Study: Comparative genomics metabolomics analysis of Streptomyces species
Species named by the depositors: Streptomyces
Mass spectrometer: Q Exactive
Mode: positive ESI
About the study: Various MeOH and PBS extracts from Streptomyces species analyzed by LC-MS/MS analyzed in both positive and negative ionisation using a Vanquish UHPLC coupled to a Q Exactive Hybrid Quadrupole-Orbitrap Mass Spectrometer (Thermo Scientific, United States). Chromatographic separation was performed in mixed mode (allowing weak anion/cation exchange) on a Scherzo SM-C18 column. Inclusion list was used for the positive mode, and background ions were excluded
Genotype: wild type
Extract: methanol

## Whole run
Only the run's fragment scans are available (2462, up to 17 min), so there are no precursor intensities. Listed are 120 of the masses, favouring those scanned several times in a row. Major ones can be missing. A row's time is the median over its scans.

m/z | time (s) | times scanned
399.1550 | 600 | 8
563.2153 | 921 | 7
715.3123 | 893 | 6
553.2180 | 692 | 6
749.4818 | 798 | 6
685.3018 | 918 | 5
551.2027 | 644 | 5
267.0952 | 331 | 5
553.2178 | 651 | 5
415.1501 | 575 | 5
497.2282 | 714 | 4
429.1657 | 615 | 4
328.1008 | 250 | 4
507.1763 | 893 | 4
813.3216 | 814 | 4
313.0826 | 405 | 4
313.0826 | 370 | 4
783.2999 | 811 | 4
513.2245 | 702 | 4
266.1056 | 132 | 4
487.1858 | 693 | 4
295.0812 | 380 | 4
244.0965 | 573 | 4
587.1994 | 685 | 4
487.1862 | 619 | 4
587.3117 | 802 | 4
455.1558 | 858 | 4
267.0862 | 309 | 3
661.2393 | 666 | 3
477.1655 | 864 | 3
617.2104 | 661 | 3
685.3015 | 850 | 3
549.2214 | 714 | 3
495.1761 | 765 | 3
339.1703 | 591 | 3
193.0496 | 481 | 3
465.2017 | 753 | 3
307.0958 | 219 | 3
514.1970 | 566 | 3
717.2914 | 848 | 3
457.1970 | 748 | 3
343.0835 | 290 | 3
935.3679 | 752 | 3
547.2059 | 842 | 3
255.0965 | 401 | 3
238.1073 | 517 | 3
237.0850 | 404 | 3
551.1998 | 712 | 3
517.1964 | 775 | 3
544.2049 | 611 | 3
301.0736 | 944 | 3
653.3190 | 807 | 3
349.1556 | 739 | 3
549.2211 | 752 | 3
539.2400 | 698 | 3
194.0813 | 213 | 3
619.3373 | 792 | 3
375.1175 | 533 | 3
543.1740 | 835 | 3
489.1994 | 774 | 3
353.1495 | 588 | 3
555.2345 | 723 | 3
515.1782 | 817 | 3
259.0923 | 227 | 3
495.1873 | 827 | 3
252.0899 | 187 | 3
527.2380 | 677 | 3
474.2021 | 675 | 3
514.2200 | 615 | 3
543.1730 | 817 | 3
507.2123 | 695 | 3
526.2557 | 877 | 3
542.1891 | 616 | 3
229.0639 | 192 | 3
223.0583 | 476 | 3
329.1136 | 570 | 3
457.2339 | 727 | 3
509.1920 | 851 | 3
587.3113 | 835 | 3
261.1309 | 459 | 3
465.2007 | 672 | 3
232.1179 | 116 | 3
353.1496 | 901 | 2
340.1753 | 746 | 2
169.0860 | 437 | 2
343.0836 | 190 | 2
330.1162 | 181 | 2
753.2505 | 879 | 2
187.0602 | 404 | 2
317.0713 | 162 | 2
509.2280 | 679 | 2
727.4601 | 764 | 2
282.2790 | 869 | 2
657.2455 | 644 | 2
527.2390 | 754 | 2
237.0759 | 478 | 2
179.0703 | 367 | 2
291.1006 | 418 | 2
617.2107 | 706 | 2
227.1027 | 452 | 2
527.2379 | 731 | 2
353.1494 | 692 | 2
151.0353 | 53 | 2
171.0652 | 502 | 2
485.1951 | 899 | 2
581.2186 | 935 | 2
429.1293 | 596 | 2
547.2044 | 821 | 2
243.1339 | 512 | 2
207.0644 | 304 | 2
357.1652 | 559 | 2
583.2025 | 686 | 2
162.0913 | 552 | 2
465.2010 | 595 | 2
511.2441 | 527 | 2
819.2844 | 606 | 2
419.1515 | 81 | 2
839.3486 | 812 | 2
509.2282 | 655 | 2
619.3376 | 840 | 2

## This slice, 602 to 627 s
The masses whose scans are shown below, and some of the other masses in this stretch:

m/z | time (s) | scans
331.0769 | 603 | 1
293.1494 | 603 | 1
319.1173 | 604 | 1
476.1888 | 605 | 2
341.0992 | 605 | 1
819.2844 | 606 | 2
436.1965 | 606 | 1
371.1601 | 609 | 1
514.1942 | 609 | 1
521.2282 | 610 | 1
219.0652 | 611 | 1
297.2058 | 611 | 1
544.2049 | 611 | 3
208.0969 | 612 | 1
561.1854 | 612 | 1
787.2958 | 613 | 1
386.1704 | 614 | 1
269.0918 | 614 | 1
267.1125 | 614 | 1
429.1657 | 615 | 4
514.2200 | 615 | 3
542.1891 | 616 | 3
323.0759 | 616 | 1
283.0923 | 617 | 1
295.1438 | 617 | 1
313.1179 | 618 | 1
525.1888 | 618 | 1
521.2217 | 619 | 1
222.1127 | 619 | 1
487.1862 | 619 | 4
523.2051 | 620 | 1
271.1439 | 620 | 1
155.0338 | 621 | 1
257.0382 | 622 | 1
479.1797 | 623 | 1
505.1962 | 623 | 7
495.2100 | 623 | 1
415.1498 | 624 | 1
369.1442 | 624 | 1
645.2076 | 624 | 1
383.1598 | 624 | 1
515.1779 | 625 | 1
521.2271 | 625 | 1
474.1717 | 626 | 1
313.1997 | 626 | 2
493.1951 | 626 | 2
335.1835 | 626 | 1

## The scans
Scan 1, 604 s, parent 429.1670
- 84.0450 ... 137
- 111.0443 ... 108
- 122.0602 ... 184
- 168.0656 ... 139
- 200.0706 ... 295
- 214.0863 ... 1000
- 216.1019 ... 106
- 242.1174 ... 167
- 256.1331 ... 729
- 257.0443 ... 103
By mass alone: 168.0656 C8H10NO3+, 122.0602 C7H8NO+, 111.0443 C6H7O2+, 84.0450 C4H6NO+.

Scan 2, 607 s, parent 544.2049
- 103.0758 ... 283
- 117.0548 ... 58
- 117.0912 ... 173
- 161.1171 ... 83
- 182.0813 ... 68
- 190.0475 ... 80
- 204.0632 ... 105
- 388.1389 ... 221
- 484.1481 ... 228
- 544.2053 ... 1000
By mass alone: 161.1171 C8H17O3+, 117.0912 C6H13O2+, 117.0548 C5H9O3+, 103.0758 C5H11O2+.

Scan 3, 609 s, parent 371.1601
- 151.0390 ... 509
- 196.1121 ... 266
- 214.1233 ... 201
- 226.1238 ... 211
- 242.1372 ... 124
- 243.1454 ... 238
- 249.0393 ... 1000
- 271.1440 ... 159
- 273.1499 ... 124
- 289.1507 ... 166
Best ion formula, uncertain: C20H23N2O5+. Another ion of the same compound would help confirm this. Estimated probability 0.64.
Peaks:
  151.0390 = C8H7O3+
  196.1121 = C14H14N+ loss of C6H9NO5
  214.1233 = C14H16NO+ loss of C6H7NO4
  226.1238 = C15H16NO+ loss of C5H7NO4
  271.1440 = C16H19N2O2+ loss of C4H4O3
  273.1499 = C17H21O3+ loss of C3H2N2O2

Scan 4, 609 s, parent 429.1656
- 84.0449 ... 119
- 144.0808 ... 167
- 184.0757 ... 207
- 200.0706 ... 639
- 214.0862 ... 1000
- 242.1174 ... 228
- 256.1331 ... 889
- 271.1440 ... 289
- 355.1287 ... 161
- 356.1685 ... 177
Formula C22H24N2O7 ([M+H]+), rings plus double bonds: 12. No structure assigned.
Peaks:
  84.0449 = C4H6NO+
  144.0808 = C10H10N+
  184.0757 = C12H10NO+
  200.0706 = C12H10NO2+
  214.0862 = C13H12NO2+
  242.1174 = C15H16NO2+ loss of C7H9NO5
  256.1331 = C16H18NO2+ loss of C6H7NO5
  271.1440 = C16H19N2O2+ loss of C6H6O5
  355.1287 = C19H19N2O5+ loss of C3H6O2

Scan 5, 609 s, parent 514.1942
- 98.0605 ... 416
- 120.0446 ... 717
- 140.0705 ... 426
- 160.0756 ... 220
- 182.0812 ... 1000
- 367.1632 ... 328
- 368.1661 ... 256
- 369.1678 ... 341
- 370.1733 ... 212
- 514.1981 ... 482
By mass alone: 160.0756 C10H10NO+, 140.0705 C7H10NO2+, 98.0605 C5H8NO+.

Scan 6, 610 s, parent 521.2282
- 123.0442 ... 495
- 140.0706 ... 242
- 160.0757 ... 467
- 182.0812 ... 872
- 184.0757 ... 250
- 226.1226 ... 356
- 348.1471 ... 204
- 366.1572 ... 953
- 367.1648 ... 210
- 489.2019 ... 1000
Neutral losses: CH4O to 489.2019. By mass alone: 160.0757 C10H10NO+, 140.0706 C7H10NO2+, 123.0442 C7H7O2+.

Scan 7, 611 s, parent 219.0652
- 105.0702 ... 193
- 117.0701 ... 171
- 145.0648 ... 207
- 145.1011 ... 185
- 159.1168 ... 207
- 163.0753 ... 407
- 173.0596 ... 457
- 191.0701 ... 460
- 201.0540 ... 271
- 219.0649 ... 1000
Neutral losses: H2O to 201.0540, CO to 191.0701, CH2O2 to 173.0596, C2H2O3 to 145.0648. By mass alone: 145.0648 C10H9O+, 117.0701 C9H9+, 105.0702 C8H9+.

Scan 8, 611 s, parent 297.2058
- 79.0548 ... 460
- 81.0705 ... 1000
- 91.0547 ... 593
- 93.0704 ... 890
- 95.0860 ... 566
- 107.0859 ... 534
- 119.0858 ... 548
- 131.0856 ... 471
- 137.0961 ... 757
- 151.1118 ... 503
The ion is C17H29O4+. Estimated probability 0.99.
Peaks:
  79.0548 = C6H7+
  81.0705 = C6H9+
  91.0547 = C7H7+
  93.0704 = C7H9+
  95.0860 = C7H11+
  107.0859 = C8H11+ loss of C9H18O4
  119.0858 = C9H11+ loss of C8H18O4
  131.0856 = C10H11+
  137.0961 = C9H13O+ loss of C8H16O3
  151.1118 = C10H15O+ loss of C7H14O3

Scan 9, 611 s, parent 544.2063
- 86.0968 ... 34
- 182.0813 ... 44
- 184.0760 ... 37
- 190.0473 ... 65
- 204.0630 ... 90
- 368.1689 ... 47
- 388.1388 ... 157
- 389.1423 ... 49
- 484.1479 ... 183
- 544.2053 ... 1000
By mass alone: 86.0968 C5H12N+.

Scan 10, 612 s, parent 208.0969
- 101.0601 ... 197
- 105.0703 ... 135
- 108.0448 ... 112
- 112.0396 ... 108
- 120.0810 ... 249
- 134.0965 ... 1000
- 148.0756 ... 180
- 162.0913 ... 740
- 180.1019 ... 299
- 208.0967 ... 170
The ion is C11H14NO3+. Estimated probability 0.99.
Chance of each structure for C11H13NO3 [M+H]+:
  CC(C)C1C(=O)OCc2ccc(C=O)n21 0.12
  not listed 0.88
Peaks:
  101.0601 = C5H9O2+ loss of C6H5NO
  105.0703 = C8H9+ loss of C3H5NO3
  108.0448 = C6H6NO+ loss of C5H8O2
  112.0396 = C5H6NO2+ loss of C6H8O
  120.0810 = C8H10N+ loss of C3H4O3
  134.0965 = C9H12N+ loss of C2H2O3
  148.0756 = C9H10NO+ loss of C2H4O2
  162.0913 = C10H12NO+ loss of CH2O2
  180.1019 = C10H14NO2+ loss of CO
  208.0967 = C11H14NO3+ (precursor)

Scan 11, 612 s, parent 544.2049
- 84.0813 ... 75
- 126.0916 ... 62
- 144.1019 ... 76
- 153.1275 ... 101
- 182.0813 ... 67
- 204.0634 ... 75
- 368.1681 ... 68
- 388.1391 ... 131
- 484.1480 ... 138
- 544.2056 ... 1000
By mass alone: 153.1275 C10H17O+, 144.1019 C7H14NO2+, 126.0916 C7H12NO+, 84.0813 C5H10N+.

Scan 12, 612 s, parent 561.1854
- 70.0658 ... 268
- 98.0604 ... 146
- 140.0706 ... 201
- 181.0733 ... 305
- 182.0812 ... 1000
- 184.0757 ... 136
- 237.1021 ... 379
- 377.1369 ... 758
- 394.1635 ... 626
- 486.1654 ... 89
By mass alone: 140.0706 C7H10NO2+, 98.0604 C5H8NO+.

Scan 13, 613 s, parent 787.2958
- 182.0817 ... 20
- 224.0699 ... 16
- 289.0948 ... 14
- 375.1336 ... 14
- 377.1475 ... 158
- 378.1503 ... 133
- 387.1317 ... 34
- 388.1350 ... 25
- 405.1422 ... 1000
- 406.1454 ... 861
Best ion formula, uncertain: C42H44N4NaO10+. Another ion of the same compound would help confirm this. Estimated probability 0.68.

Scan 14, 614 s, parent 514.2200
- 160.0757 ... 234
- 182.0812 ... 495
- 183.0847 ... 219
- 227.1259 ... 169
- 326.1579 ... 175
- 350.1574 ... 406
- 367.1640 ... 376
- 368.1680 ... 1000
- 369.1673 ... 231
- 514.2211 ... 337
By mass alone: 160.0757 C10H10NO+.

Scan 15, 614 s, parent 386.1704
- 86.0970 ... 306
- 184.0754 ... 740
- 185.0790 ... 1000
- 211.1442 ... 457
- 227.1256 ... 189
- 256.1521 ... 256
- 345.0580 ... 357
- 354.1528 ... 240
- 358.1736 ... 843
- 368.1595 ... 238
Neutral losses: H2O to 368.1595. By mass alone: 86.0970 C5H12N+.

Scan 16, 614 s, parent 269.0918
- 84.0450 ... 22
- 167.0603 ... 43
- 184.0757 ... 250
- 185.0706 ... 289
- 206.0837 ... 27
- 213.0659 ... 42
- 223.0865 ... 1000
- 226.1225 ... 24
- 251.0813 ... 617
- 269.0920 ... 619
[M+H]+ of C15H12N2O3; best candidate, uncertain: 4-oxo-4-(9H-pyrido[3,4-b]indol-1-yl)butanoic acid, O=C(O)CCC(=O)c1nccc2c1[nH]c1ccccc12. Estimated probability 0.53.
Chance of each structure for C15H12N2O3 [M+H]+:
  4-oxo-4-(9H-pyrido[3,4-b]indol-1-yl)butanoic acid, O=C(O)CCC(=O)c1nccc2c1[nH]c1ccccc12 0.53
  not listed 0.47
Peaks:
  167.0603 = C11H7N2+ loss of C4H6O3
  184.0757 = C12H10NO+ loss of C3H3NO2
  185.0706 = C11H9N2O+ loss of C4H4O2
  213.0659 = C12H9N2O2+ loss of C3H4O
  223.0865 = C14H11N2O+ loss of CH2O2
  251.0813 = C15H11N2O2+ loss of H2O
  269.0920 = C15H13N2O3+ (precursor)

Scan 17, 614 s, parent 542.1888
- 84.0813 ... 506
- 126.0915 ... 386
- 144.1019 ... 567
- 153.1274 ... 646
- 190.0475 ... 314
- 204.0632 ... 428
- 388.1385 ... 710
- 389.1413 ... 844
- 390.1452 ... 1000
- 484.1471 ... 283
By mass alone: 153.1274 C10H17O+, 144.1019 C7H14NO2+, 126.0915 C7H12NO+, 84.0813 C5H10N+.

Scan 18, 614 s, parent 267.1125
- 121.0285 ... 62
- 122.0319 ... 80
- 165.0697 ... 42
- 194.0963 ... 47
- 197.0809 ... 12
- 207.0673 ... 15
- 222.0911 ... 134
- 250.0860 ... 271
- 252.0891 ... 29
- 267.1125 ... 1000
Ion C16H15N2O2+, likely [M+H]+ of C16H14N2O2; structure open. Estimated probability 0.79.
Peaks:
  121.0285 = C7H5O2+ loss of C9H10N2
  165.0697 = C13H9+ loss of C3H6N2O2
  194.0963 = C14H12N+ loss of C2H3NO2
  222.0911 = C15H12NO+ loss of CH3NO
  250.0860 = C16H12NO2+ loss of NH3
  267.1125 = C16H15N2O2+ (precursor)

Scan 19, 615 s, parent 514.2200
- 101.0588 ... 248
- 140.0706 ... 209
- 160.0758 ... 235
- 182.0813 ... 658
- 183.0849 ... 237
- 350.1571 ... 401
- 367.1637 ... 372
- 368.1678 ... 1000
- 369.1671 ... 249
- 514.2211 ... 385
By mass alone: 160.0758 C10H10NO+, 140.0706 C7H10NO2+.

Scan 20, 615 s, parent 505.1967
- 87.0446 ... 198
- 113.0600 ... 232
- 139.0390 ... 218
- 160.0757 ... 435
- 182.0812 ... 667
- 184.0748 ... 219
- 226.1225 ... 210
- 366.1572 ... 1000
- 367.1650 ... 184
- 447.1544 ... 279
By mass alone: 160.0757 C10H10NO+, 139.0390 C7H7O3+, 113.0600 C6H9O2+, 87.0446 C4H7O2+.

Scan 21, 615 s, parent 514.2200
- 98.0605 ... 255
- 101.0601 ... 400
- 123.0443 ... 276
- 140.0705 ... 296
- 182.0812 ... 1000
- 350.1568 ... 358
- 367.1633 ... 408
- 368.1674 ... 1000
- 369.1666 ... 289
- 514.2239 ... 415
By mass alone: 140.0705 C7H10NO2+, 123.0443 C7H7O2+, 101.0601 C5H9O2+, 98.0605 C5H8NO+.

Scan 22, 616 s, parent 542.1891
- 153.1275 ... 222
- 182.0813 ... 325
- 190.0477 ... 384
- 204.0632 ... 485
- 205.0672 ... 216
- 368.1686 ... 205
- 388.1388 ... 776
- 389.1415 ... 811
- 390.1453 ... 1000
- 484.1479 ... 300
By mass alone: 153.1275 C10H17O+.

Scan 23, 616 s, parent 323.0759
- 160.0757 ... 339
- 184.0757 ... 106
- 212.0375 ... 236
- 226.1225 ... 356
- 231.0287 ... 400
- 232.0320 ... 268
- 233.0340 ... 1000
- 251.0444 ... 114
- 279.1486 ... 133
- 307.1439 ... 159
Best ion formula, uncertain: C15H15O8+. A better scan would help confirm this. Much of the strong signal is not assigned to this ion.

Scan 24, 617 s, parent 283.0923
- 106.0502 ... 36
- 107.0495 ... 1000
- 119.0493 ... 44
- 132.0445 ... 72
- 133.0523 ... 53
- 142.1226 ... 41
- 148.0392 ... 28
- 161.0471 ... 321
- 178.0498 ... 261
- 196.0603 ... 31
Best ion formula, uncertain: C12H15N2O6+. Estimated probability 0.70.
Peaks:
  107.0495 = C7H7O+ loss of C5H8N2O5
  119.0493 = C8H7O+ loss of C4H8N2O5
  132.0445 = C8H6NO+ loss of C4H9NO5
  161.0471 = C9H7NO2+•
  178.0498 = C9H8NO3+ loss of C3H7NO3

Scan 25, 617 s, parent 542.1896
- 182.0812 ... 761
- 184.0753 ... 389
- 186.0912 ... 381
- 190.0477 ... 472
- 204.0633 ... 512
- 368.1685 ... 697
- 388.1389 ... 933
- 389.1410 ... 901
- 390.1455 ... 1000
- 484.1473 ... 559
Unassigned.

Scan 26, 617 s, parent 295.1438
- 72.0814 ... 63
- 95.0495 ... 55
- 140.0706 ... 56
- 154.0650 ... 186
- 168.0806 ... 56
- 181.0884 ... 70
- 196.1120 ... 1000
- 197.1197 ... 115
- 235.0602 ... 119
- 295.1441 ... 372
Best ion formula, uncertain: C18H19N2O2+. Estimated probability 0.58.
Chance of each structure for C18H18N2O2 [M+H]+:
  CC(=O)N1CC(=O)Nc2ccc(C)cc2C1c1ccccc1 0.14
  not listed 0.86
Peaks:
  72.0814 = C4H10N+
  95.0495 = C6H7O+
  140.0706 = C7H10NO2+ loss of C11H9N
  154.0650 = C11H8N+ loss of C7H11NO2
  168.0806 = C12H10N+ loss of C6H9NO2
  196.1120 = C14H14N+ loss of C4H5NO2
  197.1197 = C14H15N+•
  295.1441 = C18H19N2O2+ (precursor)

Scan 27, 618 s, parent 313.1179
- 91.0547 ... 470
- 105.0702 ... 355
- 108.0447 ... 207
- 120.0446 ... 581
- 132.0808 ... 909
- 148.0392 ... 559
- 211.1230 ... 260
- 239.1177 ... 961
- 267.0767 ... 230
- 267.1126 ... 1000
Ion C17H17N2O4+, likely [M+H]+ of C17H16N2O4; structure open. Estimated probability 0.85.
Peaks:
  91.0547 = C7H7+
  105.0702 = C8H9+
  108.0447 = C6H6NO+
  120.0446 = C7H6NO+ loss of C10H11NO3
  132.0808 = C9H10N+ loss of C8H7NO4
  148.0392 = C8H6NO2+ loss of C9H11NO2
  211.1230 = C14H15N2+ loss of C3H2O4
  239.1177 = C15H15N2O+ loss of C2H2O3
  267.0767 = C15H11N2O3+ loss of C2H6O
  267.1126 = C16H15N2O2+ loss of CH2O2

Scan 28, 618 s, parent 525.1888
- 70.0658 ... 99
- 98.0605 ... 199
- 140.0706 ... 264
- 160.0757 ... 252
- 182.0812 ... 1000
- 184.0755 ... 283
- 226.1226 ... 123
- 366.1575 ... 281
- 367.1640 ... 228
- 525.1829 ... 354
By mass alone: 160.0757 C10H10NO+, 140.0706 C7H10NO2+, 98.0605 C5H8NO+.

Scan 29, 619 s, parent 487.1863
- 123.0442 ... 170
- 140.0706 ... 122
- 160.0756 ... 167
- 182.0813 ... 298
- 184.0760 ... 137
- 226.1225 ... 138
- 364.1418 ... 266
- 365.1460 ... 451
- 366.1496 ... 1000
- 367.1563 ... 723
Probably not a sample metabolite as such: calcium adduct ion, CaC18H38NO9Cl+. Estimated probability 0.53.

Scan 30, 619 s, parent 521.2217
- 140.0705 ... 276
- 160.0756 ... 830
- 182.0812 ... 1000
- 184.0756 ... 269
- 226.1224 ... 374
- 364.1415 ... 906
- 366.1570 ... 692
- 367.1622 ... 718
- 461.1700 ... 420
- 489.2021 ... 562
By mass alone: 160.0756 C10H10NO+, 140.0705 C7H10NO2+.

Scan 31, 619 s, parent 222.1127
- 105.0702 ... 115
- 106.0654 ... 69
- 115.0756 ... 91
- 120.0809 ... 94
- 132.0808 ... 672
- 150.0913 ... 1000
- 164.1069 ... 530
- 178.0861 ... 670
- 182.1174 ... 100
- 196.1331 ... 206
Ion C12H16NO3+, likely [M+H]+ of C12H15NO3; structure open. Estimated probability 0.91.
Peaks:
  105.0702 = C8H9+ loss of C4H7NO3
  106.0654 = C7H8N+ loss of C5H8O3
  115.0756 = C6H11O2+ loss of C6H5NO
  120.0809 = C8H10N+ loss of C4H6O3
  132.0808 = C9H10N+ loss of C3H6O3
  150.0913 = C9H12NO+ loss of C3H4O2
  164.1069 = C10H14NO+ loss of C2H2O2
  178.0861 = C10H12NO2+ loss of C2H4O

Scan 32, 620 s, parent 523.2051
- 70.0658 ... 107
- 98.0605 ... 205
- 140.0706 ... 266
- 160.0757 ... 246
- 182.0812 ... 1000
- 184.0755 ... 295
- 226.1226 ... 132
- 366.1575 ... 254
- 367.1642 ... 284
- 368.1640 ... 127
Tentative formulas, best first: C26H32N2NaO8+ 0.19. By mass alone: 160.0757 C10H10NO+, 140.0706 C7H10NO2+, 98.0605 C5H8NO+.

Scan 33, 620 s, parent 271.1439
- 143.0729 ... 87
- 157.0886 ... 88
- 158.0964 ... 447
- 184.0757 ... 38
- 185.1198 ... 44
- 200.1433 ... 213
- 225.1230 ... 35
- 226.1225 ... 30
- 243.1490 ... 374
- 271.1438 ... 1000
The ion is C16H19N2O2+. Estimated probability 1.00. Class: Indoles and derivatives.
Peaks:
  143.0729 = C10H9N+•
  157.0886 = C11H11N+•
  158.0964 = C11H12N+ loss of C5H7NO2
  184.0757 = C12H10NO+ loss of C4H9NO
  200.1433 = C14H18N+ loss of C2HNO2
  226.1225 = C15H16NO+ loss of CH3NO
  243.1490 = C15H19N2O+ loss of CO
  271.1438 = C16H19N2O2+ (precursor)

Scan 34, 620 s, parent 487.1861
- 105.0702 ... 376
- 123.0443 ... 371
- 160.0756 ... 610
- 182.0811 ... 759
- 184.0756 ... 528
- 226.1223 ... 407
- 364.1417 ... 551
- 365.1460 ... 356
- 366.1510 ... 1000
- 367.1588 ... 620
Probably not a sample metabolite as such: calcium adduct ion, CaC18H38NO9Cl+. Estimated probability 0.53.

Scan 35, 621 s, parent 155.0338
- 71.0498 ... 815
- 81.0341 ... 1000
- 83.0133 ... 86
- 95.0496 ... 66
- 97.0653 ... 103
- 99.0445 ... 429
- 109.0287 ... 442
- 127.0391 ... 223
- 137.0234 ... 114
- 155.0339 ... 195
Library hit: patulin; C7H6O4; [M+H]+; O=C1C=C2C(=CCOC2O)O1. Compound class: Organoheterocyclic compounds / Pyrans.
Peaks:
  71.0498 = C4H7O+ loss of C3O3
  81.0341 = C5H5O+ loss of C2H2O3
  83.0133 = C4H3O2+ loss of C3H4O2
  99.0445 = C5H7O2+ loss of C2O2
  109.0287 = C6H5O2+ loss of CH2O2
  127.0391 = C6H7O3+ loss of CO
  137.0234 = C7H5O3+ loss of H2O
  155.0339 = C7H7O4+ (precursor)

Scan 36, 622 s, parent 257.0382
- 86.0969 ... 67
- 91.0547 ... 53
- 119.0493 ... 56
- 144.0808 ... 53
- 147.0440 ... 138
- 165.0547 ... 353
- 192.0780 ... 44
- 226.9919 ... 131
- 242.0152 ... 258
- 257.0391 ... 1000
By mass alone: 91.0547 C7H7+.

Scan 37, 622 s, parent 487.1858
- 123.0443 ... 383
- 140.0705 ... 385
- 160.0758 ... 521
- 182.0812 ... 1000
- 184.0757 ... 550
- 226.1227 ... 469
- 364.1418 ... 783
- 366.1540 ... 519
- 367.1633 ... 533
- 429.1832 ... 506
Probably not a sample metabolite as such: calcium adduct ion, CaC18H38NO9Cl+. Estimated probability 0.53.

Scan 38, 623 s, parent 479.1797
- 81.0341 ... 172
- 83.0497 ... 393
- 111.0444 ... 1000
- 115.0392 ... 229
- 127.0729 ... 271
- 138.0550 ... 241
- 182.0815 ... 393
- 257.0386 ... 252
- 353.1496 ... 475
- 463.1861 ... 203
By mass alone: 138.0550 C7H8NO2+, 115.0392 C5H7O3+, 111.0444 C6H7O2+, 83.0497 C5H7O+, 81.0341 C5H5O+.

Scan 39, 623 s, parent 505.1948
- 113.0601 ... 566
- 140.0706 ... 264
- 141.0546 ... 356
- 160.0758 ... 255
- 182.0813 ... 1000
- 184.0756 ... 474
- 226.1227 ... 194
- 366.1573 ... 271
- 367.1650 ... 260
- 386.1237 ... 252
By mass alone: 160.0758 C10H10NO+, 141.0546 C7H9O3+, 140.0706 C7H10NO2+, 113.0601 C6H9O2+.

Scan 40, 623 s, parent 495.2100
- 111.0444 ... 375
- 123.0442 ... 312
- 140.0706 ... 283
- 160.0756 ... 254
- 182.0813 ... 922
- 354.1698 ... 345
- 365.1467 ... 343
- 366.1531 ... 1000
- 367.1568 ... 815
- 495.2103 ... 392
By mass alone: 160.0756 C10H10NO+, 140.0706 C7H10NO2+, 123.0442 C7H7O2+, 111.0444 C6H7O2+.

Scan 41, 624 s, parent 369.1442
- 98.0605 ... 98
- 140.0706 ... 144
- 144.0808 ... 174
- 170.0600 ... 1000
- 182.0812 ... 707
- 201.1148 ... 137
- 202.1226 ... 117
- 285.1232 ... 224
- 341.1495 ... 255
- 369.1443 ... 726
Ion C20H21N2O5+, likely [M+H]+ of C20H20N2O5; structure open. Estimated probability 0.94.
Peaks:
  98.0605 = C5H8NO+
  140.0706 = C7H10NO2+
  144.0808 = C10H10N+
  170.0600 = C11H8NO+ loss of C9H13NO4
  182.0812 = C9H12NO3+ loss of C11H9NO2
  201.1148 = C13H15NO+•
  202.1226 = C13H16NO+ loss of C7H5NO4
  285.1232 = C16H17N2O3+ loss of C4H4O2
  341.1495 = C19H21N2O4+ loss of CO
  369.1443 = C20H21N2O5+ (precursor)

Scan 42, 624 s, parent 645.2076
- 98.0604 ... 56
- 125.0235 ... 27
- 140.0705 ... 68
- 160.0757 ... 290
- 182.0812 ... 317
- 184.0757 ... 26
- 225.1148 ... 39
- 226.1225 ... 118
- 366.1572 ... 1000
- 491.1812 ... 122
Tentative formulas, best first: C34H33N2O11+ 0.17. By mass alone: 160.0757 C10H10NO+, 140.0705 C7H10NO2+, 98.0604 C5H8NO+.

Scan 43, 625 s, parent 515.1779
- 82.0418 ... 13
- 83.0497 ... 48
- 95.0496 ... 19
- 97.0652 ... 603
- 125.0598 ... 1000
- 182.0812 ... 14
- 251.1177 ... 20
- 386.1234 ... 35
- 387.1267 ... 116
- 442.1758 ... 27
Tentative formulas, best first: C25H31N4O4S2+ 0.21. By mass alone: 125.0598 C7H9O2+, 97.0652 C6H9O+.

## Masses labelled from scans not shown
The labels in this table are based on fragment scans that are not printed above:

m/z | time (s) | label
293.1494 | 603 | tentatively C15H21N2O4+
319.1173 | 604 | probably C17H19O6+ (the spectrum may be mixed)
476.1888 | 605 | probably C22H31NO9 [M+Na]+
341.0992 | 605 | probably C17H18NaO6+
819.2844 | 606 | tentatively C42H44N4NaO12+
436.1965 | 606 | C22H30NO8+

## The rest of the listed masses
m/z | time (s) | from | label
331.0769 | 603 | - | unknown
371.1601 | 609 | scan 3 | tentatively C20H23N2O5+
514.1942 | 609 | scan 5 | unknown
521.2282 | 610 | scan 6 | unknown
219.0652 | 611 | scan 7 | unknown
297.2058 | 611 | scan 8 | C17H29O4+
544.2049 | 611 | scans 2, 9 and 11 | unknown
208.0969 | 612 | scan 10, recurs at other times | C11H14NO3+ (perhaps background, or a peak's tail)
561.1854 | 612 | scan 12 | unknown
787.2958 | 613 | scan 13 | tentatively C42H44N4NaO10+
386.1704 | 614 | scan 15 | unknown
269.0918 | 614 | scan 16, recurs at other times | tentatively 4-oxo-4-(9H-pyrido[3,4-b]indol-1-yl)butanoic acid, C15H12N2O3 [M+H]+ (perhaps background, or a peak's tail)
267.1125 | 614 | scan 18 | probably C16H14N2O2 [M+H]+
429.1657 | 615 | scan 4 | probably C22H24N2O7 [M+H]+
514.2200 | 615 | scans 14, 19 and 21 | unknown
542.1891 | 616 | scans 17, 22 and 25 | unknown
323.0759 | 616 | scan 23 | tentatively C15H15O8+ (the spectrum may be mixed)
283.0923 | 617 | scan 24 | tentatively C12H15N2O6+
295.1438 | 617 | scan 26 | tentatively C18H19N2O2+
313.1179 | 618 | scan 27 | probably C17H16N2O4 [M+H]+
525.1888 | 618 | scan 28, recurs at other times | unknown (perhaps background, or a peak's tail)
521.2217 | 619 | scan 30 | unknown
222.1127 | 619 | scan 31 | probably C12H15NO3 [M+H]+
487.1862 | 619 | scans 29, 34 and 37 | probably a calcium adduct ion
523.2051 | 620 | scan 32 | unknown
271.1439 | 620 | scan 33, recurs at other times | C16H19N2O2+ (perhaps background, or a peak's tail)
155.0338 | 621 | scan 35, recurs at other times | putatively patulin, C7H6O4 [M+H]+ (perhaps background, or a peak's tail)
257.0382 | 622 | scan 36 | unknown
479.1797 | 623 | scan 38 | unknown
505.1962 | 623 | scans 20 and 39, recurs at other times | unknown (perhaps background, or a peak's tail)
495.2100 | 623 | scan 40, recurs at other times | unknown (perhaps background, or a peak's tail)
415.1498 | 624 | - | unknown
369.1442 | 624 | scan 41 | probably C20H20N2O5 [M+H]+
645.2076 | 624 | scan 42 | unknown
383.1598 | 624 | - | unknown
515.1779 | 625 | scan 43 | unknown
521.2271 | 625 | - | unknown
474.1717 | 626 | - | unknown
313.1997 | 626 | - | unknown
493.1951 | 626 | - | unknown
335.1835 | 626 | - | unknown